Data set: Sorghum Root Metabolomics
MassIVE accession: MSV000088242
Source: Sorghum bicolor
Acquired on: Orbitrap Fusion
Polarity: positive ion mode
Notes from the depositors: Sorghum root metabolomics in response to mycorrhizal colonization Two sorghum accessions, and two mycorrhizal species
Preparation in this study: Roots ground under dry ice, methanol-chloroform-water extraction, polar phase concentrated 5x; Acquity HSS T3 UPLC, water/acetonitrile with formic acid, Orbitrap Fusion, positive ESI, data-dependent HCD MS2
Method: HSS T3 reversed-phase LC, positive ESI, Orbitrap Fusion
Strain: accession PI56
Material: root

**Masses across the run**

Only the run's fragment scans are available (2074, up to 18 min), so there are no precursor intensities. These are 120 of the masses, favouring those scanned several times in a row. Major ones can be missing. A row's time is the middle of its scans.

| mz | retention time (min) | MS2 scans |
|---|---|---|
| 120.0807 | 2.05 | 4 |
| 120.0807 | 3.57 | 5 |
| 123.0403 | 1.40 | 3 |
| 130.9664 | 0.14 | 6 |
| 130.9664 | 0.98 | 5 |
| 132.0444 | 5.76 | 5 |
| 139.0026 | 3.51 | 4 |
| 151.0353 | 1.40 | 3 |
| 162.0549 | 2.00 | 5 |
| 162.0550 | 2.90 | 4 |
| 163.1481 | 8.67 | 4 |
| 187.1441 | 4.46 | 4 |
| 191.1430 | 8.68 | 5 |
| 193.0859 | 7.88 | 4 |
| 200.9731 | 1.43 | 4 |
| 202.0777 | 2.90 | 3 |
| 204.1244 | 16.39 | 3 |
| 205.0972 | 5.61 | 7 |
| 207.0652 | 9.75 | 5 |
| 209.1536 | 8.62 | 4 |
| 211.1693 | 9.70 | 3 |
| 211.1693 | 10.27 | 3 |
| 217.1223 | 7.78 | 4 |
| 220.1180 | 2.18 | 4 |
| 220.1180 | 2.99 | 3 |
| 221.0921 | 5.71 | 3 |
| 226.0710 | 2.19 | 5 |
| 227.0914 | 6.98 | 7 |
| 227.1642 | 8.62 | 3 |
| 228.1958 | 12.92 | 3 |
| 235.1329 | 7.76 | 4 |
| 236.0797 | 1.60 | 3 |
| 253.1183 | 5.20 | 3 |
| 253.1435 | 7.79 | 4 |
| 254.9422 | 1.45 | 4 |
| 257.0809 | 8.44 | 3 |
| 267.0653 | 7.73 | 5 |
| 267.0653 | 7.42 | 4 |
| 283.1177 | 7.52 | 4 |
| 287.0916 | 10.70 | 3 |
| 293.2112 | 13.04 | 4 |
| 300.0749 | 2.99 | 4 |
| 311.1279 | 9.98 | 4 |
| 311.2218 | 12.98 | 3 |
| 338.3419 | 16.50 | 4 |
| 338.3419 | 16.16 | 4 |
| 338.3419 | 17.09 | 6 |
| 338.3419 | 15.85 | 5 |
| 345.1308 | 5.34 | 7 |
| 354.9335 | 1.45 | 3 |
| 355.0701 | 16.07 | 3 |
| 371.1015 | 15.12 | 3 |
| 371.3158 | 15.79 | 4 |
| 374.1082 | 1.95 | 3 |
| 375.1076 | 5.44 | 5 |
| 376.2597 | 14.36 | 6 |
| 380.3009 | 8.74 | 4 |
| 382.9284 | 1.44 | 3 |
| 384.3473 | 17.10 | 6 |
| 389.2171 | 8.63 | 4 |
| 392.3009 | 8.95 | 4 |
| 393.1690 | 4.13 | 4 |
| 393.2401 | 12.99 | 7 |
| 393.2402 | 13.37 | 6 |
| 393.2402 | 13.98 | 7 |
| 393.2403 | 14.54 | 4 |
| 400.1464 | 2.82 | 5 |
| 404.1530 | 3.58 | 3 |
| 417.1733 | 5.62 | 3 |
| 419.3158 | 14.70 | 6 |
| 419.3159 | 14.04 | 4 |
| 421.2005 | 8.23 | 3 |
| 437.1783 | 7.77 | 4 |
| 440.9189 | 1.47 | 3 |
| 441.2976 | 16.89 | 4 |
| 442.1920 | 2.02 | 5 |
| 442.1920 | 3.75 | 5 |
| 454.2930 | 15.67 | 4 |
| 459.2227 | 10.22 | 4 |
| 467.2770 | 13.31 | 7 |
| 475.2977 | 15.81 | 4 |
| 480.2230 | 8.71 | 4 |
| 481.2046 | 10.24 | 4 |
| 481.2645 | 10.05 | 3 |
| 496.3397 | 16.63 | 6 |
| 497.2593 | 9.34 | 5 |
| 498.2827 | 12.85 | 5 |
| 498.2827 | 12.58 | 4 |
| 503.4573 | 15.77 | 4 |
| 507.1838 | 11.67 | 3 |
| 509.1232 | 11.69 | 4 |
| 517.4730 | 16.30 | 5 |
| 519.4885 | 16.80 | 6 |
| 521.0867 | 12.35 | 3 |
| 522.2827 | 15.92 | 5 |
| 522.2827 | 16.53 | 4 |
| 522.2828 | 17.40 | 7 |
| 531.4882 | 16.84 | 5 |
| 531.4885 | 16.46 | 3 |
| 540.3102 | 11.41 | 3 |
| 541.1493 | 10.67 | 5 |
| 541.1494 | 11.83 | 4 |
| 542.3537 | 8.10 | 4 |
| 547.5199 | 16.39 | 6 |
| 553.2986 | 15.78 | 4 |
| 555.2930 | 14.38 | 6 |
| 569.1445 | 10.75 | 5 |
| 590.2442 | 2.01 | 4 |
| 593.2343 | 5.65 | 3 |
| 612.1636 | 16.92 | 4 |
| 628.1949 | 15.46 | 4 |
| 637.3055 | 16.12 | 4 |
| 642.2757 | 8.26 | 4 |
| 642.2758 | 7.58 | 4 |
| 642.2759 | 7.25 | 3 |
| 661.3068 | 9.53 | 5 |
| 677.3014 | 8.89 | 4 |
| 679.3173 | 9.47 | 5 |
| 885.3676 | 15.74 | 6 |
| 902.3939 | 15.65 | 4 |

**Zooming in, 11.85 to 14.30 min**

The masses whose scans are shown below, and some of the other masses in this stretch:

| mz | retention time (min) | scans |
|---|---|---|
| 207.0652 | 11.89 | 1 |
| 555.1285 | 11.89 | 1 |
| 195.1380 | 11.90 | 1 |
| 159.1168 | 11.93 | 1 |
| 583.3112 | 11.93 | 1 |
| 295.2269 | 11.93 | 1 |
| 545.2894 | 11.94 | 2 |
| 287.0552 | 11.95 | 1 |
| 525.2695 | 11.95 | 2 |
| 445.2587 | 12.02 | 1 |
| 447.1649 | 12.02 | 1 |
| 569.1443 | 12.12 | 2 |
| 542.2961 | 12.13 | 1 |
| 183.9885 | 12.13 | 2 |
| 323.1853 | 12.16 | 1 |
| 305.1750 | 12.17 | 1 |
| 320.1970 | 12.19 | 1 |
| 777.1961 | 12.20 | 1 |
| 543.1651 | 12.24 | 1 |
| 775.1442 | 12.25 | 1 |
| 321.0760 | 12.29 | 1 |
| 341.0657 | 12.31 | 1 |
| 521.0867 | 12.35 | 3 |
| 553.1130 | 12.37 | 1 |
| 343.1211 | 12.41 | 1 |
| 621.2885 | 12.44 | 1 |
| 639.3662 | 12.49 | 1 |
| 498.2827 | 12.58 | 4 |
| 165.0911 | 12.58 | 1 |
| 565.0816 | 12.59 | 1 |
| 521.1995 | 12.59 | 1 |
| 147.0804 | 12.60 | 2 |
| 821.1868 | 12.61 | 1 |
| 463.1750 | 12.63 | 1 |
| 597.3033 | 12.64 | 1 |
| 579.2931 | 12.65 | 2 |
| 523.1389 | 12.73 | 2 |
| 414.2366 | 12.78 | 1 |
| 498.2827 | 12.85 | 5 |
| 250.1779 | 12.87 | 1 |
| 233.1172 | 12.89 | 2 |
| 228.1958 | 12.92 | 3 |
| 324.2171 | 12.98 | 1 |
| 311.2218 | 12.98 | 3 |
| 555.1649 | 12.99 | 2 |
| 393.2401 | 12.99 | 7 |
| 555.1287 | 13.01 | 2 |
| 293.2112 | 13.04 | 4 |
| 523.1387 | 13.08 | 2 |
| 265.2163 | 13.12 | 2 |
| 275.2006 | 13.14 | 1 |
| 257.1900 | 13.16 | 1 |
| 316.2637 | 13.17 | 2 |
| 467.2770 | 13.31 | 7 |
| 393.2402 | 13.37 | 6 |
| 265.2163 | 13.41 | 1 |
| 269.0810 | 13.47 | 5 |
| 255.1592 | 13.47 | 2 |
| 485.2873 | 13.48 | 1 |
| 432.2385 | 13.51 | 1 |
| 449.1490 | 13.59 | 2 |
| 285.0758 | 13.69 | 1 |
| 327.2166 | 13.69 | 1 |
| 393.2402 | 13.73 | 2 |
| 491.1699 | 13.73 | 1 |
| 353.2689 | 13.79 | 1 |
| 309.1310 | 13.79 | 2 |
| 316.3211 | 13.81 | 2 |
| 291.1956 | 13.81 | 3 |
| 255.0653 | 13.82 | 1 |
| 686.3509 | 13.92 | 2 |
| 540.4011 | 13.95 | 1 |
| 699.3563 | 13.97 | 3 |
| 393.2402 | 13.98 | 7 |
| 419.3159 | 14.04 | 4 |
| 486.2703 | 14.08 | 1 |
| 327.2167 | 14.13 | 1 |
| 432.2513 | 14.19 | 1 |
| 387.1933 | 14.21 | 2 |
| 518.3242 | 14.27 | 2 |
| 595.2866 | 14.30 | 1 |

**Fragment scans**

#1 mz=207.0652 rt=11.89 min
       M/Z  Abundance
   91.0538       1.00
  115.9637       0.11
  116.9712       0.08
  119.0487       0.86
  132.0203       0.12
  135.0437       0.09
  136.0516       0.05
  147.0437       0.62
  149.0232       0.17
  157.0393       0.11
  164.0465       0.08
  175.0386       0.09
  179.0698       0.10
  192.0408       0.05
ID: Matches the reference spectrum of Sinapic acid. Formula C11H12O5, ion [M+H-H2O]+, structure COc1cc(C=CC(=O)O)cc(OC)c1O. Isomers are not excluded. Class: Phenylpropanoids and polyketides / Cinnamic acids and derivatives.
Annotated peaks:
- 91.0538 C7H7+ benzyl/tropylium
- 119.0487 C8H7O+ loss of C3H4O3
- 135.0437 C8H7O2+ loss of C3H4O2
- 147.0437 C9H7O2+ coumaroyl acylium
- 149.0232 C8H5O3+ loss of C3H6O
- 175.0386 C10H7O3+ loss of CH4O
- 179.0698 C10H11O3+ loss of CO

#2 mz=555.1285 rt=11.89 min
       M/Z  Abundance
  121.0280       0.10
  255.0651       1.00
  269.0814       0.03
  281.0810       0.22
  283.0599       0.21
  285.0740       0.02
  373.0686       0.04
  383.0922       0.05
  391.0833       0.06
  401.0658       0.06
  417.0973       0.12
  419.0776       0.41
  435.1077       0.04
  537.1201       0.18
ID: C31H23O10+; most likely C31H22O10 as [M+H]+. No structure assigned.
Annotated peaks:
- 121.0280 C7H5O2+
- 255.0651 C15H11O4+
- 283.0599 C16H11O5+
- 373.0686 C22H13O6+

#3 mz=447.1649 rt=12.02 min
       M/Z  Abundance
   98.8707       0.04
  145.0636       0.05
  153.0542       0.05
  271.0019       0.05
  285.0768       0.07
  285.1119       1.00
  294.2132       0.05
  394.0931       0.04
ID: Neutral losses: C6H10O5 to 285.1119. Fragments with one fitting formula: 153.0542 C8H9O3+.

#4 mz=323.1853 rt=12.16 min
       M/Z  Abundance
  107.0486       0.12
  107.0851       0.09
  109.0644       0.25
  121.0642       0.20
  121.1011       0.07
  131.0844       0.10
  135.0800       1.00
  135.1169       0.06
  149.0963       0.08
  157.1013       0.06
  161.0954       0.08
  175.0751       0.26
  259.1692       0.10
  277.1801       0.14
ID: C18H27O5+; most likely C18H26O5 as [M+H]+. No structure assigned.
Annotated peaks:
- 107.0486 C7H7O+
- 107.0851 C8H11+
- 109.0644 C7H9O+
- 121.0642 C8H9O+
- 121.1011 C9H13+
- 131.0844 C10H11+
- 135.0800 C9H11O+
- 135.1169 C10H15+
- 149.0963 C10H13O+
- 157.1013 C12H13+
- 161.0954 C11H13O+
- 175.0751 C11H11O2+
- 259.1692 C17H23O2+ loss of CH2O2 + H2O

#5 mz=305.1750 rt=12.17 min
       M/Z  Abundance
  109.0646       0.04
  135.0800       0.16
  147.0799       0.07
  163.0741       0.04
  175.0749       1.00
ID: Ion formula probably C18H25O4+.
Annotated peaks:
- 135.0800 C9H11O+
- 147.0799 C10H11O+
- 175.0749 C11H11O2+

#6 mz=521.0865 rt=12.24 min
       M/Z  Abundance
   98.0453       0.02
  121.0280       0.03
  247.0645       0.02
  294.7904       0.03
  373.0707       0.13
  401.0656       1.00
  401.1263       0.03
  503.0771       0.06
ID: Ion formula probably C30H17O9+.

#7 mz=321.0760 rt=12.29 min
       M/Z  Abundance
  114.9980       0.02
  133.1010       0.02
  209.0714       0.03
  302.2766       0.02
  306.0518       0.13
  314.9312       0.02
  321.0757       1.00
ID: Ion formula probably C19H13O5+. This scan alone may not settle the call.
Annotated peaks:
- 306.0518 C18H10O5+•
- 321.0757 C19H13O5+ precursor

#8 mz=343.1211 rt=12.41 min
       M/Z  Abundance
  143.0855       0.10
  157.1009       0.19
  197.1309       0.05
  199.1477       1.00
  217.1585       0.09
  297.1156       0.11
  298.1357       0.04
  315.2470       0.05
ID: Neutral losses: CH2O2 to 297.1156. Fragments with one fitting formula: 157.1009 C12H13+, 143.0855 C11H11+. Formula candidates: C16H23O6S+ 0.35.

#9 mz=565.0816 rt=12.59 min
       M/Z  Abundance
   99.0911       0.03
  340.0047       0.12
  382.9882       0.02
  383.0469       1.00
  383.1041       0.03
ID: Formula candidates: C16H27N2O16P2+ 0.12.

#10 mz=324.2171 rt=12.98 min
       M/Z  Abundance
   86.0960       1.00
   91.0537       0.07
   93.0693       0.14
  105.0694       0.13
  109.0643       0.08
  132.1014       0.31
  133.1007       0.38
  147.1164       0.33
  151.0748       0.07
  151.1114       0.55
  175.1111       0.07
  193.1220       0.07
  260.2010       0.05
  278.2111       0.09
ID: C18H29NO4, seen as [M+H]+. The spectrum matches JA-L-Ile, CCC=CCC1C(=O)CCC1CC(=O)NC(C(=O)O)C(C)CC (MSI level 2). No standard was run, so an isomer is possible. Belongs to Organic acids and derivatives > Carboxylic acids and derivatives.
Annotated peaks:
- 86.0960 C5H12N+
- 91.0537 C7H7+
- 93.0693 C7H9+
- 105.0694 C8H9+
- 109.0643 C7H9O+
- 132.1014 C6H14NO2+
- 133.1007 C10H13+
- 147.1164 C11H15+
- 151.1114 C10H15O+
- 175.1111 C12H15O+
- 193.1220 C12H17O2+
- 260.2010 C17H26NO+ loss of CH2O2 + H2O
- 278.2111 C17H28NO2+ loss of CH2O2

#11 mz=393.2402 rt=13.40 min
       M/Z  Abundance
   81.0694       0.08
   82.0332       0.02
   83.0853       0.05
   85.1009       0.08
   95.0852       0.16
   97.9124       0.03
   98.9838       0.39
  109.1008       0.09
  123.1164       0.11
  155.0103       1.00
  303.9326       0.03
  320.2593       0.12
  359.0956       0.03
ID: Ion formula C19H38O6P+; adduct and structure open. Likely class: Glycerophospholipids.
Annotated peaks:
- 81.0694 C6H9+
- 83.0853 C6H11+
- 85.1009 C6H13+
- 95.0852 C7H11+
- 98.9838 H4O4P+
- 109.1008 C8H13+
- 123.1164 C9H15+
- 155.0103 C3H8O5P+

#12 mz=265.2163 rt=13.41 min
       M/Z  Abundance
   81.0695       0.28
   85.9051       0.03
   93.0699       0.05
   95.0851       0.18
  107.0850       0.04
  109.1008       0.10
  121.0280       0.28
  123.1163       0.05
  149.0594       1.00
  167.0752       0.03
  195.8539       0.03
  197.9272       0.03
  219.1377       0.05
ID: Ion formula probably C17H29O2+. Some main peaks are unassigned, so the spectrum may be mixed.

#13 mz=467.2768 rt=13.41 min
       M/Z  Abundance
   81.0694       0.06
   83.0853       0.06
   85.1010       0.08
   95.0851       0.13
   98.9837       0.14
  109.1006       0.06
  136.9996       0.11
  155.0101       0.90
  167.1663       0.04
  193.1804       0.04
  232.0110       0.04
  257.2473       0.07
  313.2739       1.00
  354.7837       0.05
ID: Ion formula C22H44O8P+; adduct and structure open.
Annotated peaks:
- 81.0694 C6H9+
- 83.0853 C6H11+
- 85.1010 C6H13+
- 95.0851 C7H11+
- 98.9837 H4O4P+
- 109.1006 C8H13+
- 136.9996 C3H6O4P+
- 155.0101 C3H8O5P+
- 257.2473 C16H33O2+

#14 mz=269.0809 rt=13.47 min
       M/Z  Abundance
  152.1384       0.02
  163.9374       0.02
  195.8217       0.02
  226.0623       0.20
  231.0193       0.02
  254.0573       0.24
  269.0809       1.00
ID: C16H13O4+; most likely C16H12O4 as [M+H]+. No structure assigned.
Possible structures for C16H12O4 [M+H]+ (probability):
- Trigraecum, COc1cc2c(=O)cc(-c3ccccc3)oc2cc1O: 0.11
- 4'-Hydroxy-3'-Methoxyflavone, COc1cc(-c2cc(=O)c3ccccc3o2)ccc1O: 0.04
- 5-Hydroxy-4'-methoxyflavone, COc1ccc(-c2cc(=O)c3c(O)cccc3o2)cc1: 0.03
- Tectochrysin, COc1cc(O)c2c(=O)cc(-c3ccccc3)oc2c1: 0.03
- other: 0.79
Annotated peaks:
- 226.0623 C14H10O3+•
- 254.0573 C15H10O4+•
- 269.0809 C16H13O4+ precursor

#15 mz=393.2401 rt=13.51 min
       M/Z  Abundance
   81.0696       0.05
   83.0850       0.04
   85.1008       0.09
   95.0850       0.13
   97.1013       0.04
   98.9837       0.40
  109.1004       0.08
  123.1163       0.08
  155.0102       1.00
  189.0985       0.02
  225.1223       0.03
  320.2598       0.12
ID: Ion formula C19H38O6P+; adduct and structure open. Likely class: Glycerophospholipids.
Annotated peaks:
- 81.0696 C6H9+
- 83.0850 C6H11+
- 85.1008 C6H13+
- 95.0850 C7H11+
- 97.1013 C7H13+
- 98.9837 H4O4P+
- 109.1004 C8H13+
- 123.1163 C9H15+
- 155.0102 C3H8O5P+

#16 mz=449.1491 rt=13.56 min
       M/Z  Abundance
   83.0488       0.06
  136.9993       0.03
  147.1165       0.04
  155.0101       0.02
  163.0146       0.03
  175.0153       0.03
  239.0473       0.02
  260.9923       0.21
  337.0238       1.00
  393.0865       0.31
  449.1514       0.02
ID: C19H31O8P2+; most likely C19H30O8P2 as [M+H]+. No structure assigned.

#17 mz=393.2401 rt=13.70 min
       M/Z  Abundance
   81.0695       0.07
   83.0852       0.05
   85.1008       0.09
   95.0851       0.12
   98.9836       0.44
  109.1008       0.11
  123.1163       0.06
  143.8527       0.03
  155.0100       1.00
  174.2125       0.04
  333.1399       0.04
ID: Ion formula C19H38O6P+; adduct and structure open. Likely class: Glycerophospholipids.
Annotated peaks:
- 81.0695 C6H9+
- 83.0852 C6H11+
- 85.1008 C6H13+
- 95.0851 C7H11+
- 98.9836 H4O4P+
- 109.1008 C8H13+
- 123.1163 C9H15+
- 155.0100 C3H8O5P+

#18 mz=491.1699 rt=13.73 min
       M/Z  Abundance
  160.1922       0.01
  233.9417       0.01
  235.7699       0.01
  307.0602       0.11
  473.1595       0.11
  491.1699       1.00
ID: Formula candidates: C23H32NaO8S+ 0.34.

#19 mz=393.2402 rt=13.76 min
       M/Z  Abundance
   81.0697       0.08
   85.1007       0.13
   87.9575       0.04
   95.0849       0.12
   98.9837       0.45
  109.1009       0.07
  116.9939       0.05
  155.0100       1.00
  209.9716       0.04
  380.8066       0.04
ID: Ion formula C19H38O6P+; adduct and structure open. Likely class: Glycerophospholipids.
Annotated peaks:
- 81.0697 C6H9+
- 85.1007 C6H13+
- 95.0849 C7H11+
- 98.9837 H4O4P+
- 109.1009 C8H13+
- 155.0100 C3H8O5P+

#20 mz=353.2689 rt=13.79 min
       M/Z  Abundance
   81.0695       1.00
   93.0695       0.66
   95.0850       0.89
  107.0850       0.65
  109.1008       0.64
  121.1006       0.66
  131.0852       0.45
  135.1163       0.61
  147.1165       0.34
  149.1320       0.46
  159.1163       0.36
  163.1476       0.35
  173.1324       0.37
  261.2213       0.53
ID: [M+H]+ of MG 18:3, C21H36O4.
Annotated peaks:
- 81.0695 C6H9+
- 93.0695 C7H9+
- 95.0850 C7H11+
- 107.0850 C8H11+
- 109.1008 C8H13+
- 121.1006 C9H13+
- 131.0852 C10H11+
- 135.1163 C10H15+
- 147.1165 C11H15+
- 149.1320 C11H17+
- 159.1163 C12H15+
- 163.1476 C12H19+
- 173.1324 C13H17+
- 261.2213 C18H29O+ loss of C3H8O3

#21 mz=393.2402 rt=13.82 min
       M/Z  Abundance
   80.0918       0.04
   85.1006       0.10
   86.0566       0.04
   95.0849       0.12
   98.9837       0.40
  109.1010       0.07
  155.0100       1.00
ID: Ion formula C19H38O6P+; adduct and structure open. Likely class: Glycerophospholipids.
Annotated peaks:
- 85.1006 C6H13+
- 95.0849 C7H11+
- 98.9837 H4O4P+
- 109.1010 C8H13+
- 155.0100 C3H8O5P+

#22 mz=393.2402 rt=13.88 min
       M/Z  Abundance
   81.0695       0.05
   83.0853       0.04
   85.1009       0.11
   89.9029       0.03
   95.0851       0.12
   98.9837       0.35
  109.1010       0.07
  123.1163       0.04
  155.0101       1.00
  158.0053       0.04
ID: Ion formula C19H38O6P+; adduct and structure open.
Annotated peaks:
- 81.0695 C6H9+
- 85.1009 C6H13+
- 95.0851 C7H11+
- 98.9837 H4O4P+
- 109.1010 C8H13+
- 123.1163 C9H15+
- 155.0101 C3H8O5P+

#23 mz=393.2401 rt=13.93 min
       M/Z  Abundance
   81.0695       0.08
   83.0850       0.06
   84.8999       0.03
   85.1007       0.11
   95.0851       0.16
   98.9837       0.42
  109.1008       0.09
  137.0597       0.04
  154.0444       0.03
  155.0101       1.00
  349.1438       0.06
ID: Ion formula C19H38O6P+; adduct and structure open. Likely class: Glycerophospholipids.
Annotated peaks:
- 81.0695 C6H9+
- 83.0850 C6H11+
- 85.1007 C6H13+
- 95.0851 C7H11+
- 98.9837 H4O4P+
- 109.1008 C8H13+
- 155.0101 C3H8O5P+

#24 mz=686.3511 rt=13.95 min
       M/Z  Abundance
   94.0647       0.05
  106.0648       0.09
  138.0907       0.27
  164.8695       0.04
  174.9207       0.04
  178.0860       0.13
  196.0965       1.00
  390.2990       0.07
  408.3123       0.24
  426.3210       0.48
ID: Fragments with one fitting formula: 138.0907 C8H12NO+, 106.0648 C7H8N+.

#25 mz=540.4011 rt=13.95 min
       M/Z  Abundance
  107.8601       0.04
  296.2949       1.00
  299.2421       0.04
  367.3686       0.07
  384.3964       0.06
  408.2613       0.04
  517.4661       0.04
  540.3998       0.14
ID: Ion formula probably C29H54N3O6+.

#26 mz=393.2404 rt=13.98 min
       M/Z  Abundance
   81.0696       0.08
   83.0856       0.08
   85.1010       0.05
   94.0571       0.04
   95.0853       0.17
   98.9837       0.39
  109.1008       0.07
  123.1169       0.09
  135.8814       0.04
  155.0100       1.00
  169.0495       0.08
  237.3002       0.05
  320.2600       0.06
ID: Ion formula C19H38O6P+; adduct and structure open. Likely class: Glycerophospholipids.
Annotated peaks:
- 81.0696 C6H9+
- 83.0856 C6H11+
- 85.1010 C6H13+
- 95.0853 C7H11+
- 98.9837 H4O4P+
- 109.1008 C8H13+
- 123.1169 C9H15+
- 155.0100 C3H8O5P+

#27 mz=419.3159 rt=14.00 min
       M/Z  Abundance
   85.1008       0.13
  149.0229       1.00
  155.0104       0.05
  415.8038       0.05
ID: C26H43O4+; most likely C26H42O4 as [M+H]+. No structure assigned. Likely class: Benzene and substituted derivatives.
Annotated peaks:
- 85.1008 C6H13+
- 149.0229 C8H5O3+

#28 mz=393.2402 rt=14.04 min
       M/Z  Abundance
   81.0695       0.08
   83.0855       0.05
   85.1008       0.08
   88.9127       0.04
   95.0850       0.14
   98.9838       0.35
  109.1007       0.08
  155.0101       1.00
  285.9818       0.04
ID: Ion formula C19H38O6P+; adduct and structure open. Likely class: Glycerophospholipids.
Annotated peaks:
- 81.0695 C6H9+
- 83.0855 C6H11+
- 85.1008 C6H13+
- 95.0850 C7H11+
- 98.9838 H4O4P+
- 109.1007 C8H13+
- 155.0101 C3H8O5P+

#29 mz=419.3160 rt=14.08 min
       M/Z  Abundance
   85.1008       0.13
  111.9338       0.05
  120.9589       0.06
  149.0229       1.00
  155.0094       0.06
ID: C26H43O4+; most likely C26H42O4 as [M+H]+. No structure assigned.
Annotated peaks:
- 85.1008 C6H13+
- 149.0229 C8H5O3+

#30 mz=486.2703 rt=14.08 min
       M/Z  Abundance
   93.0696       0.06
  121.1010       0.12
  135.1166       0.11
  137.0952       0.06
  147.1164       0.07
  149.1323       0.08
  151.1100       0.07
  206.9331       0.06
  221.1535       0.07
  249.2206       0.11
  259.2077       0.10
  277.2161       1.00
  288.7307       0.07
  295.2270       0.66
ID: C24H40NO9+; most likely C24H36O9 as [M+NH4]+. No structure assigned.
Annotated peaks:
- 93.0696 C7H9+
- 121.1010 C9H13+
- 135.1166 C10H15+
- 137.0952 C9H13O+
- 147.1164 C11H15+
- 149.1323 C11H17+
- 221.1535 C14H21O2+
- 249.2206 C17H29O+
- 277.2161 C18H29O2+

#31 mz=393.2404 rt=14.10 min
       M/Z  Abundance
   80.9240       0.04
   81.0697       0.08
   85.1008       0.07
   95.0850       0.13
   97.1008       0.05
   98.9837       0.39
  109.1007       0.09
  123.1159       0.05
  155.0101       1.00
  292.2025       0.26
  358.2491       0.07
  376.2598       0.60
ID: Ion formula probably C19H38O6P+.
Possible structures for C19H37O6P [M+H]+ (probability):
- CPA(16:0/0:0), CCCCCCCCCCCCCCCC(=O)OCC1COP(=O)(O)O1: 0.45
- other: 0.55
Annotated peaks:
- 81.0697 C6H9+
- 85.1008 C6H13+
- 95.0850 C7H11+
- 97.1008 C7H13+
- 98.9837 H4O4P+
- 109.1007 C8H13+
- 123.1159 C9H15+
- 155.0101 C3H8O5P+
- 292.2025 C18H28O3+•

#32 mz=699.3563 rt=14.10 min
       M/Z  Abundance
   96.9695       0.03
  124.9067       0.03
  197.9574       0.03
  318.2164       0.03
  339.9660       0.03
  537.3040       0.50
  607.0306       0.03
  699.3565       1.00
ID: Ion formula probably C33H56NaO14+. This scan alone may not settle the call.
Annotated peaks:
- 537.3040 C29H45O9+
- 699.3565 C33H56NaO14+ precursor

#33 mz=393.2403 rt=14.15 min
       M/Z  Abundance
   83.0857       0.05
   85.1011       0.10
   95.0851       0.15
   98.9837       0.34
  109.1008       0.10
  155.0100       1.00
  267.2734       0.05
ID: Ion formula C19H38O6P+; adduct and structure open. Likely class: Glycerophospholipids.
Annotated peaks:
- 83.0857 C6H11+
- 85.1011 C6H13+
- 95.0851 C7H11+
- 98.9837 H4O4P+
- 109.1008 C8H13+
- 155.0100 C3H8O5P+

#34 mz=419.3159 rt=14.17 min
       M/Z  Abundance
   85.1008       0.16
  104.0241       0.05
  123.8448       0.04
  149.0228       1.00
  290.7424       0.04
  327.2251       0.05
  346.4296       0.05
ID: [M+H]+ of C26H42O4; a weak lead is Diisononyl phthalate, CC(C)CCCCCCOC(=O)c1ccccc1C(=O)OCCCCCCC(C)C or something close to it. Likely class: Benzene and substituted derivatives.
Annotated peaks:
- 85.1008 C6H13+
- 149.0228 C8H5O3+

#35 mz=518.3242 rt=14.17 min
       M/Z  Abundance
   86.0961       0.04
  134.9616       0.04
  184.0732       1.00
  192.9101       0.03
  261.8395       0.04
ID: Probably LPC 18:3, C26H48NO7P, as [M+H]+.
Annotated peaks:
- 184.0732 C5H15NO4P+

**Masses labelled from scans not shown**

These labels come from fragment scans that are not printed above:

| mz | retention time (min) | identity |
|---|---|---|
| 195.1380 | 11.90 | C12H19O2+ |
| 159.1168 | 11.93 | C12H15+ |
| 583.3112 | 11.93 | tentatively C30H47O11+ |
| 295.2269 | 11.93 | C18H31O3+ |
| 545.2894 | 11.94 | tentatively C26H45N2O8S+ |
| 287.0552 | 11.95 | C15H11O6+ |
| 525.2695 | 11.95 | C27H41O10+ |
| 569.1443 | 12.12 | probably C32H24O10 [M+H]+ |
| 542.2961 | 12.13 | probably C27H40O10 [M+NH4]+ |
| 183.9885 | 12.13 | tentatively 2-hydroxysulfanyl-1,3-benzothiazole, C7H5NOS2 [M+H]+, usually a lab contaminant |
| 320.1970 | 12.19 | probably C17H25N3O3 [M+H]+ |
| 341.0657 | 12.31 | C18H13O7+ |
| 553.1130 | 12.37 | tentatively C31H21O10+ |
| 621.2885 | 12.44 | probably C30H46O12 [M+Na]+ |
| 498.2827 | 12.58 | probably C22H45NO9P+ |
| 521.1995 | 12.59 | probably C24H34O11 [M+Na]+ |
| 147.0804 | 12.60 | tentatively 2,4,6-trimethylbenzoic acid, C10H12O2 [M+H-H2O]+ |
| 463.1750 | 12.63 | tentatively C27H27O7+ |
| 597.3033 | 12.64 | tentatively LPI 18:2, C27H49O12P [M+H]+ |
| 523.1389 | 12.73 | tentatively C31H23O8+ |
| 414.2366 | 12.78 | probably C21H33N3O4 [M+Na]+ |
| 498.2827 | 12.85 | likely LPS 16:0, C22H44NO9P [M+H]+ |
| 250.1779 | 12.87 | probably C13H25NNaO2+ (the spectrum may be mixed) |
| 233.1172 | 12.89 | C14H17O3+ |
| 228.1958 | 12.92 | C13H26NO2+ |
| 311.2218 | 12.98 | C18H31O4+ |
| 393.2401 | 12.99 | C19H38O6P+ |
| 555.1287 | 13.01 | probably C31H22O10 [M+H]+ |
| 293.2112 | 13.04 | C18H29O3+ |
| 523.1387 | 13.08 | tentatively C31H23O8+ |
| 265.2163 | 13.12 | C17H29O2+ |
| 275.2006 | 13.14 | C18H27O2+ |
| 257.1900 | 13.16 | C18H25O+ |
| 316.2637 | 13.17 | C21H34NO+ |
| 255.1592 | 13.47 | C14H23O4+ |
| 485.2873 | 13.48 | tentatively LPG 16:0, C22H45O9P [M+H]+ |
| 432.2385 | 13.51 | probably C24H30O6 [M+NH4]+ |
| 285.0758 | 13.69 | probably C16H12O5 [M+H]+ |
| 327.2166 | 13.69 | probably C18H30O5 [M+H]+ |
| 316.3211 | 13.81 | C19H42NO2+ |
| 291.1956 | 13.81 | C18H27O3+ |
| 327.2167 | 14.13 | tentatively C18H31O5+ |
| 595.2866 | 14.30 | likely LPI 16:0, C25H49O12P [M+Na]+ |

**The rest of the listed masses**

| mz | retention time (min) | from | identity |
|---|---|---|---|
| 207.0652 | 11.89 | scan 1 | putatively Sinapic acid, C11H12O5 [M+H-H2O]+ |
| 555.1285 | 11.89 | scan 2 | probably C31H22O10 [M+H]+ |
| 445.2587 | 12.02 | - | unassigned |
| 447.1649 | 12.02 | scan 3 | unassigned |
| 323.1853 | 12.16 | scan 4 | probably C18H26O5 [M+H]+ |
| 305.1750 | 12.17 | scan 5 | tentatively C18H25O4+ |
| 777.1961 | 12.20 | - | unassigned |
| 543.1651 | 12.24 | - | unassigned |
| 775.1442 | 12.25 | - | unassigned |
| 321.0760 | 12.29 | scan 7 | tentatively C19H13O5+ |
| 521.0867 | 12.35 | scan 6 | tentatively C30H17O9+ |
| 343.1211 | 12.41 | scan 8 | unassigned |
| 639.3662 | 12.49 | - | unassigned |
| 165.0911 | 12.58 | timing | probably [M+H]+ of the molecule that gives 147.0804 (tentatively 2,4,6-trimethylbenzoic acid) |
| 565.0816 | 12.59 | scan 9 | unassigned |
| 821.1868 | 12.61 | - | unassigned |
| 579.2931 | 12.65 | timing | probably [M+H-H2O]+ of the molecule that gives 597.3033 (tentatively LPI 18:2) |
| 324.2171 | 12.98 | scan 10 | putatively JA-L-Ile or an isomer, C18H29NO4 [M+H]+ |
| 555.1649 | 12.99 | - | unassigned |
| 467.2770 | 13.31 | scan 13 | C22H44O8P+ |
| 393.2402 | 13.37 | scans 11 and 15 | C19H38O6P+ |
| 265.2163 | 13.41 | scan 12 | tentatively C17H29O2+ (the spectrum may be mixed) |
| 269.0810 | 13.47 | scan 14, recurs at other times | probably C16H12O4 [M+H]+ (perhaps background, or a peak's tail) |
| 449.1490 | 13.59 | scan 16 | probably C19H30O8P2 [M+H]+ |
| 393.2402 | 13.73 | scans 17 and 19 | C19H38O6P+ |
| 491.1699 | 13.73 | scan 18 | unassigned |
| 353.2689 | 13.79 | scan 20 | MG 18:3, C21H36O4 [M+H]+ |
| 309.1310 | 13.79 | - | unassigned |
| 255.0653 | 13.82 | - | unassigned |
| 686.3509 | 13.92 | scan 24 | unassigned |
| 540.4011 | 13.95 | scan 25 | tentatively C29H54N3O6+ |
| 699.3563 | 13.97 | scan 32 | tentatively C33H56NaO14+ |
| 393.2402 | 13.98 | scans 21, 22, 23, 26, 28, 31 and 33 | C19H38O6P+ |
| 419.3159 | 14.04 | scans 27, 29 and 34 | tentatively Diisononyl phthalate or an isomer, C26H42O4 [M+H]+, usually a lab contaminant |
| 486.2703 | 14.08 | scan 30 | probably C24H36O9 [M+NH4]+ |
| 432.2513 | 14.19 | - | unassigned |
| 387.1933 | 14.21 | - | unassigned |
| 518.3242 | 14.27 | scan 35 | likely LPC 18:3, C26H48NO7P [M+H]+ |

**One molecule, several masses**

- At 12.60 min, 2 masses probably come from one molecule, tentatively 2,4,6-trimethylbenzoic acid (C10H12O2): 147.0804 [M+H-H2O]+ and 165.0911 [M+H]+.
- At 12.64 min, 2 masses probably come from one molecule, tentatively LPI 18:2 (C27H49O12P): 597.3033 [M+H]+ and 579.2931 [M+H-H2O]+.